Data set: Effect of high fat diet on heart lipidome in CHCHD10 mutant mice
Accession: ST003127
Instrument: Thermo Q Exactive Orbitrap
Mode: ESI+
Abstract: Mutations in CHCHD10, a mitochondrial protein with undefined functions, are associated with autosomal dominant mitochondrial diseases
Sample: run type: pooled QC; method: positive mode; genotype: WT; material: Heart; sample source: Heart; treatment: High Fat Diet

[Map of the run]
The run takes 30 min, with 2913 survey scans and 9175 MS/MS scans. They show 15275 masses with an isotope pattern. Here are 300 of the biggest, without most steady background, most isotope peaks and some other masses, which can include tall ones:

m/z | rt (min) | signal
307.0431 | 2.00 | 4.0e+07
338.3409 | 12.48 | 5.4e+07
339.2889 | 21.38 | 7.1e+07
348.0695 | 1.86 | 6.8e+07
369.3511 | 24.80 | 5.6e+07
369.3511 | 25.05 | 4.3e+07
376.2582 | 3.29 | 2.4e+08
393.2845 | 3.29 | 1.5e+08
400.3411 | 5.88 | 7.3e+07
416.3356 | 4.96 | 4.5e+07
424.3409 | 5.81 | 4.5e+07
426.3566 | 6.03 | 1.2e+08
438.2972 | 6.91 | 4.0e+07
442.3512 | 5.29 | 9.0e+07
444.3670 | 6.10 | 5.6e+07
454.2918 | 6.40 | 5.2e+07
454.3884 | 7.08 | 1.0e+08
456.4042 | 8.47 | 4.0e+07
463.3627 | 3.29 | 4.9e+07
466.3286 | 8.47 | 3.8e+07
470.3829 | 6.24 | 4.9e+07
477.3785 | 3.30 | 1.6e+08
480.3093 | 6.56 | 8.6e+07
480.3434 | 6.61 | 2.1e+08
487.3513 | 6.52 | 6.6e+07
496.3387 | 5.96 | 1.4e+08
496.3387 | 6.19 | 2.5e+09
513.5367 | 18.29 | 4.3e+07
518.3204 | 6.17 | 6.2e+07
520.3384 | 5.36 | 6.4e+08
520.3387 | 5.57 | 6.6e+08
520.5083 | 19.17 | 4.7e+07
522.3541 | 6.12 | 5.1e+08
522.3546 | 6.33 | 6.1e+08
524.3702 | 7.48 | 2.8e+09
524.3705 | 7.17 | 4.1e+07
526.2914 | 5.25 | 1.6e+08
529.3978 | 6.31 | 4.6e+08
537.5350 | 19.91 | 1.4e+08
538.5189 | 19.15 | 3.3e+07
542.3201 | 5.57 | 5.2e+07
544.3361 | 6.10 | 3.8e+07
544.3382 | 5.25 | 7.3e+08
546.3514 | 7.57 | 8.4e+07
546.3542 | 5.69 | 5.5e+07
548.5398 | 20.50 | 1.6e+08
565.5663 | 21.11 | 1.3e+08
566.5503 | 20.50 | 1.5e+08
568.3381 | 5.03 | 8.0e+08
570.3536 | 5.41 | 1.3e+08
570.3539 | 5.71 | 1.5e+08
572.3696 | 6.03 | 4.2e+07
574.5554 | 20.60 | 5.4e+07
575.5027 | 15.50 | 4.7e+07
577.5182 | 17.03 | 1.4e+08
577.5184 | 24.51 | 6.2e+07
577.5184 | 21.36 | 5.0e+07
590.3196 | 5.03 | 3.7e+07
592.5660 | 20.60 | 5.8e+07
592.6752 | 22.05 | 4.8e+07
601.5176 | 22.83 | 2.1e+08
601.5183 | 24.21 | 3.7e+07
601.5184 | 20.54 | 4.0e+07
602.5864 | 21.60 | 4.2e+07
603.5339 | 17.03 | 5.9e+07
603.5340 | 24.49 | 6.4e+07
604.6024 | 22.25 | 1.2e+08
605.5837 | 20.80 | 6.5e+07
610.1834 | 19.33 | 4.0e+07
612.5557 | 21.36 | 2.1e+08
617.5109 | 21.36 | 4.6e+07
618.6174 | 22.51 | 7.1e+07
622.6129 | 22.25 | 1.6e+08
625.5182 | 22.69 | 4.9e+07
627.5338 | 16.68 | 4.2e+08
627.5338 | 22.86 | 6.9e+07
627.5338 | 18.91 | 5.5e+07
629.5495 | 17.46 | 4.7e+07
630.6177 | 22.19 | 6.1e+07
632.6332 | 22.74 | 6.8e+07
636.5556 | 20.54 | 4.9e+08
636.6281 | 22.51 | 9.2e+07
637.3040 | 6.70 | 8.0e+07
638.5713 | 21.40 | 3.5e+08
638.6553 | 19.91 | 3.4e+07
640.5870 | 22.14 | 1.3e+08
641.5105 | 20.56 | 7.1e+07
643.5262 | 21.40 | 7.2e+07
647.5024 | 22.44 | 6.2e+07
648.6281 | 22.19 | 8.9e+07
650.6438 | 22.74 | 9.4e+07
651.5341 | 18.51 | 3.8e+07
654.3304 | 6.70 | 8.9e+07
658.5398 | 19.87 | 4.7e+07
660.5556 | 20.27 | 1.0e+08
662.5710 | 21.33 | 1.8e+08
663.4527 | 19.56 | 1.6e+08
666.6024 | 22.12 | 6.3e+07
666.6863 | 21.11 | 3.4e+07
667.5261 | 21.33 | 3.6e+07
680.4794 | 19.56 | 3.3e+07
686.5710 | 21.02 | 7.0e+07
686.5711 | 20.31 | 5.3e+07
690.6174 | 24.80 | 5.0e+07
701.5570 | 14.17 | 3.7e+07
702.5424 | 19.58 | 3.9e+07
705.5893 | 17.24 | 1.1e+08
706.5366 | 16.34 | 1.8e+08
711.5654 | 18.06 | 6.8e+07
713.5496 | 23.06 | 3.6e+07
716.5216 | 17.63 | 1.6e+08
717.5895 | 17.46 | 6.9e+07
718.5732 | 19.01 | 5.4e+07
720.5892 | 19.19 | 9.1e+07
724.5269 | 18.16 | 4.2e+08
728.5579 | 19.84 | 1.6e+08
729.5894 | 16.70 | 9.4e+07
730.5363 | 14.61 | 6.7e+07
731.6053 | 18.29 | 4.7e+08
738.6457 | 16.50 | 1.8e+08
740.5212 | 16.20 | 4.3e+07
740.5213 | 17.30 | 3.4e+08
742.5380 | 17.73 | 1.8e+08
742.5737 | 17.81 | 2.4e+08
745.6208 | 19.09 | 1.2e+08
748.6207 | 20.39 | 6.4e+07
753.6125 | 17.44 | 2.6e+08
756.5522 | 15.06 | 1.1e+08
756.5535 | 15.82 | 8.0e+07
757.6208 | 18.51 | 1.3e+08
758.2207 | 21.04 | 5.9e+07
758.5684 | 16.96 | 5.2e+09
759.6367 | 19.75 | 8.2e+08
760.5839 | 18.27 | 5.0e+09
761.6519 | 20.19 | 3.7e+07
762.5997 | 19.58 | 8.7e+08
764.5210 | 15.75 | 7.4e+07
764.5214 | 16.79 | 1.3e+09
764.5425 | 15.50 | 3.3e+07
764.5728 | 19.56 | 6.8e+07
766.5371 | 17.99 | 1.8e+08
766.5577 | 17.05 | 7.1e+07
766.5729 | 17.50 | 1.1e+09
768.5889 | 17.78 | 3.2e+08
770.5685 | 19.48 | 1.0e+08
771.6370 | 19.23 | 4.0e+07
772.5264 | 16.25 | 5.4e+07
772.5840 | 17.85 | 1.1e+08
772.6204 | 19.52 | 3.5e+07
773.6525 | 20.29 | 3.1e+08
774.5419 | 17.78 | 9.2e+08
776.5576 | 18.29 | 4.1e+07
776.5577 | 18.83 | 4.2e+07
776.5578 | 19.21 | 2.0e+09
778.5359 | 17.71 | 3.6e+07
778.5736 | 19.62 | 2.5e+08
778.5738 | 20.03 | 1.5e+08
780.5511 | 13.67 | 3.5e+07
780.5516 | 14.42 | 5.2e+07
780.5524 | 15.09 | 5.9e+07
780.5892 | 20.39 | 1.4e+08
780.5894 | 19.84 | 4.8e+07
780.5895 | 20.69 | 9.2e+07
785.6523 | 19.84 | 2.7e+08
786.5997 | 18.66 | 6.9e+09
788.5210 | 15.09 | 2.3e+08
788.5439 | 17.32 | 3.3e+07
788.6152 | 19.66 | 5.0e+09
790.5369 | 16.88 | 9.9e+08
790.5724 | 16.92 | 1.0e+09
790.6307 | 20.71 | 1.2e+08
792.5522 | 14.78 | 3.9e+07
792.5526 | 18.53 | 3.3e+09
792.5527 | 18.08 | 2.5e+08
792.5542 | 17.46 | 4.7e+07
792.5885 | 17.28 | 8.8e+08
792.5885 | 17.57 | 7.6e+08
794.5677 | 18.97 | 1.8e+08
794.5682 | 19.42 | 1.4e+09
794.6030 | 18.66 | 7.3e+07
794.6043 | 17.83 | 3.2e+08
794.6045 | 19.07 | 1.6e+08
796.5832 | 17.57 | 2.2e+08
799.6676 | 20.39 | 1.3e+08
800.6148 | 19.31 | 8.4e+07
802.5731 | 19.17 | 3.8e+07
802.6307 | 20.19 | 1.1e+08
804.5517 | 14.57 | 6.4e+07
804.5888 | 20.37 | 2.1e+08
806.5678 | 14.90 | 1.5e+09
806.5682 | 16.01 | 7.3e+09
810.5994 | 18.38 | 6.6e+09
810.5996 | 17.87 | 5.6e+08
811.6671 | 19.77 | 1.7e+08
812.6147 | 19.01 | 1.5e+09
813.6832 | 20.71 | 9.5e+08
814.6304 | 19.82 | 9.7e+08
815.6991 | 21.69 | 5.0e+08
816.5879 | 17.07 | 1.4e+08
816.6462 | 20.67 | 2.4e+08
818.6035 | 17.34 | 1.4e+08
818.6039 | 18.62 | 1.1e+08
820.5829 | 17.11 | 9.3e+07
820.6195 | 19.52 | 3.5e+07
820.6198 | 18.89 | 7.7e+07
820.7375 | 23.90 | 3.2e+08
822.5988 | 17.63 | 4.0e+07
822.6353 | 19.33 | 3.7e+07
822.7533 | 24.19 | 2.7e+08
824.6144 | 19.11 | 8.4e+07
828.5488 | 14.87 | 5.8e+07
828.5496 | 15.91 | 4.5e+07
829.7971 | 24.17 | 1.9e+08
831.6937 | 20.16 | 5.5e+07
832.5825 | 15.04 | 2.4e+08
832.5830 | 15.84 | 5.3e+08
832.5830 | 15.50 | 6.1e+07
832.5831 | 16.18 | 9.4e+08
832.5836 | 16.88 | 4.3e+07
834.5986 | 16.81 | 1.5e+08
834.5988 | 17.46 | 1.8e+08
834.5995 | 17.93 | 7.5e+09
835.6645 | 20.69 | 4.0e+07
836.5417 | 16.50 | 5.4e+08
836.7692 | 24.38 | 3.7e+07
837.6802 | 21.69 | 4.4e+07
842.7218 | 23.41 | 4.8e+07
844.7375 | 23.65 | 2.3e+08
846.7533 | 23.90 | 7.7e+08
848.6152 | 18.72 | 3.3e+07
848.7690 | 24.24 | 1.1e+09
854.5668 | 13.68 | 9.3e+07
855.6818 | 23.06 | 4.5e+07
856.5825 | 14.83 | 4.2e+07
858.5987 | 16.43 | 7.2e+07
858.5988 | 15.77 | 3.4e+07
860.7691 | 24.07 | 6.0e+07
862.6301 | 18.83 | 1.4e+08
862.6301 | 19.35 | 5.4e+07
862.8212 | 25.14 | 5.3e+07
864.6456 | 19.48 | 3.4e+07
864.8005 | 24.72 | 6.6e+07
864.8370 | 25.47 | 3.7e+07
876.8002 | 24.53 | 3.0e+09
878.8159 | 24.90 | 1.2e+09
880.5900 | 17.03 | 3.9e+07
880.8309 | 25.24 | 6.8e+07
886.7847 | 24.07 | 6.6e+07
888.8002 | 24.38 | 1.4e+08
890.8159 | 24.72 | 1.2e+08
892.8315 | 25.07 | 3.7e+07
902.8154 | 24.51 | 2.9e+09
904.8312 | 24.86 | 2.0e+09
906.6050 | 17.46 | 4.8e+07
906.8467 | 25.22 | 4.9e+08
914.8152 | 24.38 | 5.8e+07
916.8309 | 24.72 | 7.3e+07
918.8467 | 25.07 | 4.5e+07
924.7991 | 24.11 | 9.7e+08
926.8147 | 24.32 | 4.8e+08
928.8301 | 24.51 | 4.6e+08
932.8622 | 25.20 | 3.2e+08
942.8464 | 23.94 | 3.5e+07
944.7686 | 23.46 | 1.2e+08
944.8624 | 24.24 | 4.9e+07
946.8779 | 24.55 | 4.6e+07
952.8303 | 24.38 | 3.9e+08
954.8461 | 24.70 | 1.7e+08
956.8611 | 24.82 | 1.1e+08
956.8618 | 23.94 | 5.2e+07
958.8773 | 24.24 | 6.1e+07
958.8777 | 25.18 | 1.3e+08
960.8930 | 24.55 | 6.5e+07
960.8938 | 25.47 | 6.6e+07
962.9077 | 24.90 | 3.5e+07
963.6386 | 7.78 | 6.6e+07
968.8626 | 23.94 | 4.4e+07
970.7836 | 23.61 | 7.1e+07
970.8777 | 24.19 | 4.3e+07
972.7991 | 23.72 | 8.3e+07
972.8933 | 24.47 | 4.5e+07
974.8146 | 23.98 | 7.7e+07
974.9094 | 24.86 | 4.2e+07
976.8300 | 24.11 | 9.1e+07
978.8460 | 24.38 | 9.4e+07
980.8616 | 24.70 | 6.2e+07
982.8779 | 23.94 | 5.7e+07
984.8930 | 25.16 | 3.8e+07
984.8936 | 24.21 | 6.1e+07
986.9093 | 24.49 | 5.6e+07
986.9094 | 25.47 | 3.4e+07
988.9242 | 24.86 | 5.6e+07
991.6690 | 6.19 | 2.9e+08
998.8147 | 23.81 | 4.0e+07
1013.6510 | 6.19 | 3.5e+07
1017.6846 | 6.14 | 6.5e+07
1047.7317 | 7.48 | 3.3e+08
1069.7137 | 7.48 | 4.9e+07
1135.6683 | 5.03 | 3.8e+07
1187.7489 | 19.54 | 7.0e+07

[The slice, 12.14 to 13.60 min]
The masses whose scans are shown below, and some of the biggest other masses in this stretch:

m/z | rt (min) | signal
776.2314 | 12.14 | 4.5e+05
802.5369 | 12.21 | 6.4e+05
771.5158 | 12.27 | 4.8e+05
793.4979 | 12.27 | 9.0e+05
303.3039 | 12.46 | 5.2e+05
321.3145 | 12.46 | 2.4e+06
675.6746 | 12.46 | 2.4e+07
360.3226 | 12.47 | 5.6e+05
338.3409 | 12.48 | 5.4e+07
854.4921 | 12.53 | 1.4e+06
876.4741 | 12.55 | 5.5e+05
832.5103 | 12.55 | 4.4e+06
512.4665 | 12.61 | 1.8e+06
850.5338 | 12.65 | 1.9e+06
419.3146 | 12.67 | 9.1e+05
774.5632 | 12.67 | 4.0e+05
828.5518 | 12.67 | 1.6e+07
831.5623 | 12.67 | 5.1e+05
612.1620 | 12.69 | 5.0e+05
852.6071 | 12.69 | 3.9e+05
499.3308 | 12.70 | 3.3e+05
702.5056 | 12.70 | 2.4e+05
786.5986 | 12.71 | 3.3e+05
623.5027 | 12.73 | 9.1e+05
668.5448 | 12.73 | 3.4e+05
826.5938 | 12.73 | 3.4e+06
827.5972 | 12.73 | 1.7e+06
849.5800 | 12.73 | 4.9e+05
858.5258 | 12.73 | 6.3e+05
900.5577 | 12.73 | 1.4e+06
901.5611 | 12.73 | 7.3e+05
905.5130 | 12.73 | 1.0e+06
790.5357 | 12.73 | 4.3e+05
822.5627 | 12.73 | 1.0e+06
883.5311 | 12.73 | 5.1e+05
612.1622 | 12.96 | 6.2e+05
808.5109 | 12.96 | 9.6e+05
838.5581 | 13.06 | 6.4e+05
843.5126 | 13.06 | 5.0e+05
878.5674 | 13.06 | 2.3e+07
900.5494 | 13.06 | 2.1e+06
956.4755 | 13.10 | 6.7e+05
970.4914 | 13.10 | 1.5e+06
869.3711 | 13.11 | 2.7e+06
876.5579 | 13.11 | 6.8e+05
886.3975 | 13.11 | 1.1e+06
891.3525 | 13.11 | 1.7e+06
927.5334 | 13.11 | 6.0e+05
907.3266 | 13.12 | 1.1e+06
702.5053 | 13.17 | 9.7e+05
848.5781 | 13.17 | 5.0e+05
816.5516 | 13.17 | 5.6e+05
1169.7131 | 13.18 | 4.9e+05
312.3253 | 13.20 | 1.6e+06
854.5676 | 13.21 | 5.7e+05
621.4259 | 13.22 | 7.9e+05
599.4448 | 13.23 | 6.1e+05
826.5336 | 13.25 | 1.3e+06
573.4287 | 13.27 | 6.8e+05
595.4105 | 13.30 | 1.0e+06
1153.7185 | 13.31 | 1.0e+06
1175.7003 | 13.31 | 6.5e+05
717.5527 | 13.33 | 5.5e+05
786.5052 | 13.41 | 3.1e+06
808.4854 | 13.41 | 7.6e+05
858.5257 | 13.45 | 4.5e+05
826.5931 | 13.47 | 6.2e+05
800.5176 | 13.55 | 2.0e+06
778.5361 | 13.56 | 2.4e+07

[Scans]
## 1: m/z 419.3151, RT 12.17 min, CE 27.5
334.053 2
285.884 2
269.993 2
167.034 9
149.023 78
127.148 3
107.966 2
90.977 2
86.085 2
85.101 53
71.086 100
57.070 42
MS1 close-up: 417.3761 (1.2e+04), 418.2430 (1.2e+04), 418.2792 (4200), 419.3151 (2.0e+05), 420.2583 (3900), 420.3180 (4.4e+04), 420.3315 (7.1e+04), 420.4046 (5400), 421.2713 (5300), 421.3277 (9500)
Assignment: Best formula C26H42O4 as [M+H]+; not identified further.
Fragment ions:
57.070: C4H9+
71.086: C5H11+
85.101: C6H13+
149.023: C8H5O3+
167.034: C8H7O4+

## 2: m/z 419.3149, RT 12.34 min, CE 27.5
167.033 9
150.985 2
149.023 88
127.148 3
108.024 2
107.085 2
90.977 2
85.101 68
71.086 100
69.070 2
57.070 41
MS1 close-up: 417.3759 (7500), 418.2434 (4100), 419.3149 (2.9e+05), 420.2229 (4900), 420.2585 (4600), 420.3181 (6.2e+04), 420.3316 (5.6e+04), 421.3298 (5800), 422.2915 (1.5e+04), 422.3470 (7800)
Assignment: Formula only (level 4): C26H42O4, [M+H]+.
Fragment ions:
57.070: C4H9+
71.086: C5H11+
85.101: C6H13+
149.023: C8H5O3+
167.033: C8H7O4+

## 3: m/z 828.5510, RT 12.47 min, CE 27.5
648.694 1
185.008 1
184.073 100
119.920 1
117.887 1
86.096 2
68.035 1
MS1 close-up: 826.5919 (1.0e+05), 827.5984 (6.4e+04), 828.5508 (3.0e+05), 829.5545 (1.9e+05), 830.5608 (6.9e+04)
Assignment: [M+H]+ of PC 40:9, C48H78NO8P (rule-based lipid annotation).

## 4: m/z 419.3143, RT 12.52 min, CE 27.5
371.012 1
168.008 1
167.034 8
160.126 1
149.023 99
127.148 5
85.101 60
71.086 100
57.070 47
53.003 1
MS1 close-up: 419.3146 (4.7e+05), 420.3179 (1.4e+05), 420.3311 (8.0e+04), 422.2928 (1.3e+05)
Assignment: Formula only (level 4): C26H42O4, [M+H]+.
Fragment ions:
57.070: C4H9+
71.086: C5H11+
85.101: C6H13+
127.148: C9H19+
149.023: C8H5O3+
167.034: C8H7O4+

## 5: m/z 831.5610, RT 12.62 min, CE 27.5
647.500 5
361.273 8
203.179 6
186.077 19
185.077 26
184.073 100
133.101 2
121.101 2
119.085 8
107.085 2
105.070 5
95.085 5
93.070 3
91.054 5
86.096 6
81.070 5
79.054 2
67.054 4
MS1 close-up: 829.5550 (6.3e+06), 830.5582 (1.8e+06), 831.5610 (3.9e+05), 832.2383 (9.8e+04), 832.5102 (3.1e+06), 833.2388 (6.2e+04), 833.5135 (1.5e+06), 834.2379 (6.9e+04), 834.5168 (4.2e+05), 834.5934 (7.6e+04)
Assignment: Fragments with one fitting formula: 119.085 C9H11+, 95.085 C7H11+, 86.096 C5H12N+, 81.070 C6H9+.

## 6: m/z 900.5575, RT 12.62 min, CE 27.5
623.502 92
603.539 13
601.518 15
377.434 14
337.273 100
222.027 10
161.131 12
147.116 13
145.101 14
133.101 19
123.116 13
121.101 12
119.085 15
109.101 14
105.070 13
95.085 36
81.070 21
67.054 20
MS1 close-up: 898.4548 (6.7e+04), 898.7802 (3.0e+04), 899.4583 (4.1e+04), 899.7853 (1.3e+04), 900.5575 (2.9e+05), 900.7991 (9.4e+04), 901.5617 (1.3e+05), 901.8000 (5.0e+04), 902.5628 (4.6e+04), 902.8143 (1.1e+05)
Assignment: Lipid: PI 38:6 (C47H79O13P, [M+NH4]+). Sum composition; the individual chains are not resolved.
Fragment ions:
67.054: C5H7+
81.070: C6H9+
95.085: C7H11+
105.070: C8H9+
109.101: C8H13+
119.085: C9H11+
121.101: C9H13+
123.116: C9H15+
133.101: C10H13+
145.101: C11H13+
147.116: C11H15+
161.131: C12H17+
337.273: C21H37O3+
601.518: C39H69O4+
603.539: C42H69NO+•

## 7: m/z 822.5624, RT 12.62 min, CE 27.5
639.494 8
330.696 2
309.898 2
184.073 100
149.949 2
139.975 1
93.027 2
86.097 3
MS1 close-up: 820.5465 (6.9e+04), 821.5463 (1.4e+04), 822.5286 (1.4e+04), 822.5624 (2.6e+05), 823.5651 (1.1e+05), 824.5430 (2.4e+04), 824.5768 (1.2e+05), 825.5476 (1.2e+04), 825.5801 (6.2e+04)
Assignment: Ion formula C44H82NNaO9P+; adduct and structure open. Class: Glycerophospholipids. Another ion of the same compound would help confirm this.

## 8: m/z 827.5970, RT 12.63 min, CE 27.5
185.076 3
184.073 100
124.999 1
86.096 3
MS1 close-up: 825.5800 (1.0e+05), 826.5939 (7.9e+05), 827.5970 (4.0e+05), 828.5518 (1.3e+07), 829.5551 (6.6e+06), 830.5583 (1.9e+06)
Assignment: Probably PC 38:4;O, C46H84NO9P, as [M+H]+. The selected precursor is its M+1 isotope peak.

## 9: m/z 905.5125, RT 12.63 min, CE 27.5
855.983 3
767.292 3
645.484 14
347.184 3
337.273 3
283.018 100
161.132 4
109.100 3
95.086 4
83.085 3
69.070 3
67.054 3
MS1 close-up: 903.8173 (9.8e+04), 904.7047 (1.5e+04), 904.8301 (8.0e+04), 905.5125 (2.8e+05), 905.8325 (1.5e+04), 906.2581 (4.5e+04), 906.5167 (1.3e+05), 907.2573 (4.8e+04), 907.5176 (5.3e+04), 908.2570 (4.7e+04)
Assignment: Elutes with scan 6, and the two masses fit one molecule, C47H79O13P, as [M+NH4]+ there and [M+Na]+ here. Lipid PI 38:6 (C47H79O13P, [M+Na]+); chains and positions are not fixed.
Fragment ions:
283.018: C6H13NaO9P+

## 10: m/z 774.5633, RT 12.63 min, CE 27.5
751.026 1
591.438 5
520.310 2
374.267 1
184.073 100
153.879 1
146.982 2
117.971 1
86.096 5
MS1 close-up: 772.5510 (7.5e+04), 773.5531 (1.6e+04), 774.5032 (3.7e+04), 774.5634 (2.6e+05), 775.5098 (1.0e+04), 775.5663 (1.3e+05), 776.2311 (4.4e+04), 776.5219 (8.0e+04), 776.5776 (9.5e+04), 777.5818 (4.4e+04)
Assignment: Ion C42H81NO9P+, likely [M+H]+ of C42H80NO9P; structure open. Class: Glycerophospholipids.
Fragment ions:
86.096: C5H12N+
591.438: C32H64O7P+ (loss of C10H17NO2)

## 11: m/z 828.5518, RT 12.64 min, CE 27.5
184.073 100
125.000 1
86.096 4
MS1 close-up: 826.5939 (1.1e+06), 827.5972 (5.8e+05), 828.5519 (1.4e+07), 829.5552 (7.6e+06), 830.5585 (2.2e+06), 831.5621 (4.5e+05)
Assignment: Probably PC 40:9, C48H78NO8P, as [M+H]+.
Fragment ions:
86.096: C5H12N+

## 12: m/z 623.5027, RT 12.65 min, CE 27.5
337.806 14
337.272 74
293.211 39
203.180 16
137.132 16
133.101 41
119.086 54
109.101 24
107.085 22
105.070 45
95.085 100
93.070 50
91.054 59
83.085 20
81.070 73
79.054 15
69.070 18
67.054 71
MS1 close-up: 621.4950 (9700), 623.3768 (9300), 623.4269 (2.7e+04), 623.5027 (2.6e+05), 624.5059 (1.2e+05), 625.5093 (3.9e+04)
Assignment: Ion formula probably C41H67O4+.
Fragment ions:
67.054: C5H7+
69.070: C5H9+
79.054: C6H7+
81.070: C6H9+
83.085: C6H11+
91.054: C7H7+
93.070: C7H9+
95.085: C7H11+
105.070: C8H9+
107.085: C8H11+
109.101: C8H13+
119.086: C9H11+
133.101: C10H13+
137.132: C10H17+
203.180: C15H23+
293.211: C18H29O3+

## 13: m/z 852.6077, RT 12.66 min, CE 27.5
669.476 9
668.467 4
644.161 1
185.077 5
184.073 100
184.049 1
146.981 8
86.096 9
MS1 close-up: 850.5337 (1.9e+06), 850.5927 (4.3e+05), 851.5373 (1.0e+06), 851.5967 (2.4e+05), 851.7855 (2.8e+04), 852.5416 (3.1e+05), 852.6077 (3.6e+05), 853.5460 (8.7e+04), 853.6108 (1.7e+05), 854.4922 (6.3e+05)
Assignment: Tentatively the lipid PC 40:5;O (C48H86NO9P, [M+H]+). A better scan would help confirm this.
Fragment ions:
86.096: C5H12N+

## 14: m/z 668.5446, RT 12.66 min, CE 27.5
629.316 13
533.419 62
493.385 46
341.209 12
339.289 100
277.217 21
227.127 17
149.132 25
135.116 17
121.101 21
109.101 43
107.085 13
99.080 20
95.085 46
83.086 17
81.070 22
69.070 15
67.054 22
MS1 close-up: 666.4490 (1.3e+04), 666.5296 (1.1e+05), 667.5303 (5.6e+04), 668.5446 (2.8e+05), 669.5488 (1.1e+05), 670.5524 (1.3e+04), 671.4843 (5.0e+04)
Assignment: Ion formula probably C39H74NO7+.
Fragment ions:
67.054: C5H7+
69.070: C5H9+
81.070: C6H9+
83.086: C6H11+
95.085: C7H11+
99.080: C6H11O+
107.085: C8H11+
109.101: C8H13+
121.101: C9H13+
135.116: C10H15+
149.132: C11H17+
227.127: C12H19O4+
277.217: C18H29O2+
339.289: C21H39O3+
341.209: C22H29O3+

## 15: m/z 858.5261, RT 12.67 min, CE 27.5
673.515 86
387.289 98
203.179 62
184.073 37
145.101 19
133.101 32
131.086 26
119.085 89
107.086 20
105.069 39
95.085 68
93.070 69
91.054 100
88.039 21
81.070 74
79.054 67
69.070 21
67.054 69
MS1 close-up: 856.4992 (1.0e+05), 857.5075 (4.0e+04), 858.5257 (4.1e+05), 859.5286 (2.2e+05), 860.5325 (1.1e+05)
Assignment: Fragments are those of a phosphatidylserine. Mass fits PS 42:9, C48H76NO10P, as [M+H]+.
Fragment ions:
67.054: C5H7+
69.070: C5H9+
79.054: C6H7+
81.070: C6H9+
88.039: C3H6NO2+
91.054: C7H7+
93.070: C7H9+
95.085: C7H11+
105.069: C8H9+
107.086: C8H11+
119.085: C9H11+
131.086: C10H11+
133.101: C10H13+
145.101: C11H13+
203.179: C15H23+
387.289: C25H39O3+

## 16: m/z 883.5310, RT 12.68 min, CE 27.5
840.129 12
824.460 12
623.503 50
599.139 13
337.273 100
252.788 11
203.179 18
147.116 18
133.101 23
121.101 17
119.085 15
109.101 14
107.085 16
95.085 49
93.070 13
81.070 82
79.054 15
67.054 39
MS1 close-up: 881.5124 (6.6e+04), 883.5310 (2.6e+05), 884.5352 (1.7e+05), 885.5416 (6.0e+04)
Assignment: Appears at about the same time as scan 6, and together they fit one molecule, C47H79O13P, as [M+NH4]+ there and [M+H]+ here. The ion is then C47H80O13P+.
Fragment ions:
67.054: C5H7+
79.054: C6H7+
81.070: C6H9+
93.070: C7H9+
95.085: C7H11+
107.085: C8H11+
109.101: C8H13+
119.085: C9H11+
121.101: C9H13+
133.101: C10H13+
147.116: C11H15+
203.179: C15H23+
337.273: C21H37O3+

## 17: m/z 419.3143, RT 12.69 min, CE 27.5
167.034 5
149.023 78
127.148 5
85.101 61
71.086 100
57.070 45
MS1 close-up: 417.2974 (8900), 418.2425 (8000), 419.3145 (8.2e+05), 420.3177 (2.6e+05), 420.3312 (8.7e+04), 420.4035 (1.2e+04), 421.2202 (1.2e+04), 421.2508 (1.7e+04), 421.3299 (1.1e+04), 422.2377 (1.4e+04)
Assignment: Level 4: C26H42O4 | [M+H]+.
Fragment ions:
57.070: C4H9+
71.086: C5H11+
85.101: C6H13+
127.148: C9H19+
149.023: C8H5O3+
167.034: C8H7O4+

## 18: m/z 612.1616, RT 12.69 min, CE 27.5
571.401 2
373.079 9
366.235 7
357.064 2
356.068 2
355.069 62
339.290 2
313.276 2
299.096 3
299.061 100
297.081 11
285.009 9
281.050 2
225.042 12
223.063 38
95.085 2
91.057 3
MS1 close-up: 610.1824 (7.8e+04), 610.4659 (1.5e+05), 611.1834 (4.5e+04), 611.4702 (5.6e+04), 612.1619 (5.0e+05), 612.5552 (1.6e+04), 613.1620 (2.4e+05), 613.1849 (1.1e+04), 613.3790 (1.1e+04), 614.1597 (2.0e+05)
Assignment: Reads as siloxane background ion.

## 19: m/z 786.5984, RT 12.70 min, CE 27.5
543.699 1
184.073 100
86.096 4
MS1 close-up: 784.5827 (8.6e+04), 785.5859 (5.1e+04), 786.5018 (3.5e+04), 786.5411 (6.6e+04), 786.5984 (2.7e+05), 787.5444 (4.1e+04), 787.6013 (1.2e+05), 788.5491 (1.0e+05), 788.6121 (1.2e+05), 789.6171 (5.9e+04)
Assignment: Ion formula C44H85NO8P+; adduct and structure open. Class: Glycerophospholipids.

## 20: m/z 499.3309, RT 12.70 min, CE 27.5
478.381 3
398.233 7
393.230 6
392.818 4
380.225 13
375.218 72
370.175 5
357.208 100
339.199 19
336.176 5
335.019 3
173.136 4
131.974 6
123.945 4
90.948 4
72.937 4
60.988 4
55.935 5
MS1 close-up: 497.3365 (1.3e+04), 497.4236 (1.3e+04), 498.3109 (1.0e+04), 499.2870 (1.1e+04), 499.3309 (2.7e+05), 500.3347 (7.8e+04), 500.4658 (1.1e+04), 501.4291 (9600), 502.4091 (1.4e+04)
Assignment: Formula candidates: C25H47N4O4S+ 0.54; C33H43N2O2+ 0.24. If right, neutral C25H46N4O4S, [M+H]+. Assuming C25H47N4O4S+: assigned ions: 380.225 C21H34NO3S+, 357.208 C19H33O4S+, 339.199 C19H31O3S+, 131.974 C3H2NO3S+.

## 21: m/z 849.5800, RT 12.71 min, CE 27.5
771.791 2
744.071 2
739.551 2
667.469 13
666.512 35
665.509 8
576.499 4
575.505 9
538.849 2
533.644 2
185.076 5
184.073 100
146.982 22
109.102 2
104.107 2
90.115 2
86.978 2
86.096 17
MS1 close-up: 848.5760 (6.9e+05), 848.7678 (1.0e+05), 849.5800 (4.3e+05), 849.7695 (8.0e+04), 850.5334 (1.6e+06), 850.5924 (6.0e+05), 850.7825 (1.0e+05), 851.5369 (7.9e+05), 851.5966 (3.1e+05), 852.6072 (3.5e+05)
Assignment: Ion formula probably C48H83NO9P+. The selected precursor is its M+1 isotope peak.

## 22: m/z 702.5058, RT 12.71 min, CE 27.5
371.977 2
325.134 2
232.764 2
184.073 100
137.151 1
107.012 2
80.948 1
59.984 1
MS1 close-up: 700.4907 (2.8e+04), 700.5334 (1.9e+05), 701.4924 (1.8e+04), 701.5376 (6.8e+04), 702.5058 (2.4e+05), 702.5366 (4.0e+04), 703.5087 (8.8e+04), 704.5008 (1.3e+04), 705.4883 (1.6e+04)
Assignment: Lipid: PC 30:2 (C38H72NO8P, [M+H]+).

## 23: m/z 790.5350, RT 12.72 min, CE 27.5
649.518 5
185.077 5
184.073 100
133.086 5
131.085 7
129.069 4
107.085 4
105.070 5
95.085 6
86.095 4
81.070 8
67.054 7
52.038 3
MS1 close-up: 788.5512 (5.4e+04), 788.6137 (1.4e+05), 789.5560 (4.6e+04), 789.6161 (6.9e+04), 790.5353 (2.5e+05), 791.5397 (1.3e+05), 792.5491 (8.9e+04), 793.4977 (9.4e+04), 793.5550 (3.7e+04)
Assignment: Ion formula C45H77NO8P+; adduct and structure open.
Fragment ions:
67.054: C5H7+
81.070: C6H9+
95.085: C7H11+
105.070: C8H9+
129.069: C10H9+
131.085: C10H11+
649.518: C43H69O4+ (loss of C2H8NO4P)

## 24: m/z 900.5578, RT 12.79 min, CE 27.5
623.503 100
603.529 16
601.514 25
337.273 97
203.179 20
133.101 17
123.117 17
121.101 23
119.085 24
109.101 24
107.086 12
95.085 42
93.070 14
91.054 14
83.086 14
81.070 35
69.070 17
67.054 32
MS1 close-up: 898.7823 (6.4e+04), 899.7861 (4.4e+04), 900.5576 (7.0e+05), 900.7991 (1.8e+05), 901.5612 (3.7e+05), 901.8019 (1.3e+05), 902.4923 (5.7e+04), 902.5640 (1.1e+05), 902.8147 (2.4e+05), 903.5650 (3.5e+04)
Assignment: [M+NH4]+ of PI 38:6, C47H79O13P (rule-based lipid annotation).
Fragment ions:
67.054: C5H7+
69.070: C5H9+
81.070: C6H9+
83.086: C6H11+
91.054: C7H7+
93.070: C7H9+
95.085: C7H11+
107.086: C8H11+
109.101: C8H13+
119.085: C9H11+
121.101: C9H13+
123.117: C9H15+
133.101: C10H13+
203.179: C15H23+
337.273: C21H37O3+

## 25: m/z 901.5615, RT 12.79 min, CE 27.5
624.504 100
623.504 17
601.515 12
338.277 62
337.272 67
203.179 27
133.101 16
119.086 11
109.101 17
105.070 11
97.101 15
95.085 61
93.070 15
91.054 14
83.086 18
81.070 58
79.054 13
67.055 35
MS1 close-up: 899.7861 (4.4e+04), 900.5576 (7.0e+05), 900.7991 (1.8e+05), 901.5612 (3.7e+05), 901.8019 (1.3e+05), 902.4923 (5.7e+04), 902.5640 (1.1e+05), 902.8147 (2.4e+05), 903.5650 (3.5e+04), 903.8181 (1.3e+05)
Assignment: Ion formula C47H83NO13P+; adduct and structure open. The selected precursor is its M+1 isotope peak.

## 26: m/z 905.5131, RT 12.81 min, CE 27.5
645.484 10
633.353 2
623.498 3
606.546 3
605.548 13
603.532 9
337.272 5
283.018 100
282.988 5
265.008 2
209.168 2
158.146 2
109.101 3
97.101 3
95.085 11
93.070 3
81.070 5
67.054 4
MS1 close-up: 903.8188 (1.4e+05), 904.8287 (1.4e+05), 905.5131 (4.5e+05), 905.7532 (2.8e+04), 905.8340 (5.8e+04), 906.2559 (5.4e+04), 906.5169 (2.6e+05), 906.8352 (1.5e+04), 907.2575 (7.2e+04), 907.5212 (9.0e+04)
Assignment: Appears at about the same time as scan 6, and together they fit one molecule, C47H79O13P, as [M+NH4]+ there and [M+Na]+ here. Lipid PI 38:6 (C47H79O13P, [M+Na]+); chains and positions are not fixed.
Fragment ions:
81.070: C6H9+
95.085: C7H11+
283.018: C6H13NaO9P+

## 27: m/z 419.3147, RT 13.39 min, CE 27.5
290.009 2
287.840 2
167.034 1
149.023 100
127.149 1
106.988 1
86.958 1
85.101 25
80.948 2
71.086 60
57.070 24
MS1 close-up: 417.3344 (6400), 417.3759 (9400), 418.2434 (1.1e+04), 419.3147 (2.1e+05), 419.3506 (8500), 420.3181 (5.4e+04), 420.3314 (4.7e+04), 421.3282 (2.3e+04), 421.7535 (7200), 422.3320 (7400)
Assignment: Ion C26H43O4+; neutral C26H42O4, RDBE 6; structure open.
Fragment ions:
57.070: C4H9+
71.086: C5H11+
85.101: C6H13+
149.023: C8H5O3+

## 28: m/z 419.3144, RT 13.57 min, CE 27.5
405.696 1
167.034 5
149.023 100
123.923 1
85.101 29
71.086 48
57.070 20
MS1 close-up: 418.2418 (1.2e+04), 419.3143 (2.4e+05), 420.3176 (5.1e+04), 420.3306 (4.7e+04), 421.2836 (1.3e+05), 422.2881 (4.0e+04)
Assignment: Level 4: C26H42O4 | [M+H]+.
Fragment ions:
57.070: C4H9+
71.086: C5H11+
85.101: C6H13+
149.023: C8H5O3+
167.034: C8H7O4+

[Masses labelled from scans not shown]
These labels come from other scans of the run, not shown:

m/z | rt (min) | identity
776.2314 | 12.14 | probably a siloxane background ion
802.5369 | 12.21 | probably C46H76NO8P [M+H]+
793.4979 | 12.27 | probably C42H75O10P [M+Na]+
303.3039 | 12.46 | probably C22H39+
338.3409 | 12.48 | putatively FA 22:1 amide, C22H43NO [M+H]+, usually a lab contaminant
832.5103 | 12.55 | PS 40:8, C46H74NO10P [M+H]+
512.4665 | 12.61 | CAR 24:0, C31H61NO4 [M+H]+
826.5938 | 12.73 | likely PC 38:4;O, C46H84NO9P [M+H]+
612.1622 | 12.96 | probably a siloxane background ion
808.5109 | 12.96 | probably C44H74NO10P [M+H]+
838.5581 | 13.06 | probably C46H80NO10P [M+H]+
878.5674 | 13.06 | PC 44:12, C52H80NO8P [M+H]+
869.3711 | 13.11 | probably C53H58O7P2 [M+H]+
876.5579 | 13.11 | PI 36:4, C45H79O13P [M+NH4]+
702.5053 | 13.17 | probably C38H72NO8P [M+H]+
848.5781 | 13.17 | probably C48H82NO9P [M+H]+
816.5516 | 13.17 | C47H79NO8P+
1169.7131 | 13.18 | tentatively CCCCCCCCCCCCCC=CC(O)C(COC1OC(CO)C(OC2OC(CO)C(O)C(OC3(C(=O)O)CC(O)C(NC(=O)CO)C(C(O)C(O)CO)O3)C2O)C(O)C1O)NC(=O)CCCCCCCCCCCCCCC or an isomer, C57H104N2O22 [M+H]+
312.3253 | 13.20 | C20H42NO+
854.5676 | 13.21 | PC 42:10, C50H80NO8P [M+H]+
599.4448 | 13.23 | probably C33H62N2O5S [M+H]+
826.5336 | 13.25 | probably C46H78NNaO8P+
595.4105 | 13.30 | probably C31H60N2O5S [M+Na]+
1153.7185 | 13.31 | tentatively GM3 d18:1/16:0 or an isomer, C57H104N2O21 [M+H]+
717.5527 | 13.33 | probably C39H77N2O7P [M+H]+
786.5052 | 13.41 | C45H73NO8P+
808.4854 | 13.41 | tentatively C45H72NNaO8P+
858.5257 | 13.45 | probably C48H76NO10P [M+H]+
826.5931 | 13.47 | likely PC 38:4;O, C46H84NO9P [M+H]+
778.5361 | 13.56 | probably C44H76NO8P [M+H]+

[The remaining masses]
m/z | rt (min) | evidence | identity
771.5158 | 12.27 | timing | probably [M+H]+ of the molecule that gives 793.4979 (C42H75O10P)
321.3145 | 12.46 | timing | probably [M+H-NH3]+ of the molecule that gives 338.3409 (putatively FA 22:1 amide), usually a lab contaminant
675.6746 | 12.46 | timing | probably [2M+H]+ of the molecule that gives 338.3409 (putatively FA 22:1 amide), usually a lab contaminant
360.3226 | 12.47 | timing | probably [M+Na]+ of the molecule that gives 338.3409 (putatively FA 22:1 amide), usually a lab contaminant
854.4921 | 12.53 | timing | probably [M+Na]+ of the molecule that gives 832.5103 (PS 40:8)
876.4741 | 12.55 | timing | probably [M+2Na-H]+ of the molecule that gives 832.5103 (PS 40:8)
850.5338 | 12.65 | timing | probably [M+Na]+ of the molecule that gives 828.5518 (PC 40:9)
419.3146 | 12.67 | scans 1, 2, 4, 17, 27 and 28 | probably C26H42O4 [M+H]+
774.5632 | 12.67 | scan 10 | probably C42H80NO9P [M+H]+
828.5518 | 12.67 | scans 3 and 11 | PC 40:9, C48H78NO8P [M+H]+
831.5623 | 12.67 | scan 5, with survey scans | probably an isotope peak of 828.5518
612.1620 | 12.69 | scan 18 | probably a siloxane background ion
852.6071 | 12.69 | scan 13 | tentatively PC 40:5;O, C48H86NO9P [M+H]+
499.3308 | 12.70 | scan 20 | not assigned
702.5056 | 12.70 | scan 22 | PC 30:2, C38H72NO8P [M+H]+
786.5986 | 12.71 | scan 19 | C44H85NO8P+
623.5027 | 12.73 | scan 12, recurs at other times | tentatively C41H67O4+ (perhaps background, or a peak's tail)
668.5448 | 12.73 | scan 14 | tentatively C39H74NO7+
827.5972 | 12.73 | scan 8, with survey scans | probably an isotope peak of 826.5938
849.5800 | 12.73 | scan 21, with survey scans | probably an isotope peak of 848.5765
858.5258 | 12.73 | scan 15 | PS 42:9, C48H76NO10P [M+H]+
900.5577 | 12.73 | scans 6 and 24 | PI 38:6, C47H79O13P [M+NH4]+
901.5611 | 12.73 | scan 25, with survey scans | probably an isotope peak of 900.5577
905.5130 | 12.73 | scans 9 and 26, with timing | probably [M+Na]+ of the molecule that gives 900.5577 (PI 38:6)
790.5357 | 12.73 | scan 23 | C45H77NO8P+
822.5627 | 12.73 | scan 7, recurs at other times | probably C44H82NNaO9P+ (perhaps background, or a peak's tail)
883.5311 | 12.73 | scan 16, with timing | probably [M+H]+ of the molecule that gives 900.5577 (PI 38:6)
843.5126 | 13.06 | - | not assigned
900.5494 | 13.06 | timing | probably [M+Na]+ of the molecule that gives 878.5674 (PC 44:12)
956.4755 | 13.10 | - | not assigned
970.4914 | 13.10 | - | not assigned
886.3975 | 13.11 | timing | probably [M+NH4]+ of the molecule that gives 869.3711 (C53H58O7P2)
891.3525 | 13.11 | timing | probably [M+Na]+ of the molecule that gives 869.3711 (C53H58O7P2)
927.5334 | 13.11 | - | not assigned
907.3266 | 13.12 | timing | probably [M+K]+ of the molecule that gives 869.3711 (C53H58O7P2)
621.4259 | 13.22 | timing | probably [M+Na]+ of the molecule that gives 599.4448 (C33H62N2O5S)
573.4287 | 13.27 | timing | probably [M+H]+ of the molecule that gives 595.4105 (C31H60N2O5S)
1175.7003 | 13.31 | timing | probably [M+Na]+ of the molecule that gives 1153.7185 (tentatively GM3 d18:1/16:0 or an isomer)
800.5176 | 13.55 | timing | probably [M+Na]+ of the molecule that gives 778.5361 (C44H76NO8P)

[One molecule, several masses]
- At 12.27 min, 2 masses probably come from one molecule, C42H75O10P: 793.4979 [M+Na]+ and 771.5158 [M+H]+.
- At 12.48 min, 4 masses probably come from one molecule, putatively FA 22:1 amide (C22H43NO), usually a lab contaminant: 338.3409 [M+H]+, 360.3226 [M+Na]+, 675.6746 [2M+H]+ and 321.3145 [M+H-NH3]+.
- At 12.55 min, 3 masses probably come from one molecule, PS 40:8 (C46H74NO10P): 832.5103 [M+H]+, 854.4921 [M+Na]+ and 876.4741 [M+2Na-H]+.
- At 12.67 min, 2 masses probably come from one molecule, PC 40:9 (C48H78NO8P): 828.5518 [M+H]+ and 850.5338 [M+Na]+.
- At 12.73 min, 3 masses probably come from one molecule, PI 38:6 (C47H79O13P): 900.5577 [M+NH4]+, 883.5311 [M+H]+ and 905.5130 [M+Na]+.
- At 13.06 min, 2 masses probably come from one molecule, PC 44:12 (C52H80NO8P): 878.5674 [M+H]+ and 900.5494 [M+Na]+.
- At 13.11 min, 4 masses probably come from one molecule, C53H58O7P2: 869.3711 [M+H]+, 891.3525 [M+Na]+, 886.3975 [M+NH4]+ and 907.3266 [M+K]+.
- At 13.23 min, 2 masses probably come from one molecule, C33H62N2O5S: 599.4448 [M+H]+ and 621.4259 [M+Na]+.
- At 13.30 min, 2 masses probably come from one molecule, C31H60N2O5S: 595.4105 [M+Na]+ and 573.4287 [M+H]+.
- At 13.31 min, 2 masses probably come from one molecule, tentatively GM3 d18:1/16:0 or an isomer (C57H104N2O21): 1153.7185 [M+H]+ and 1175.7003 [M+Na]+.
- At 13.56 min, 2 masses probably come from one molecule, C44H76NO8P: 778.5361 [M+H]+ and 800.5176 [M+Na]+.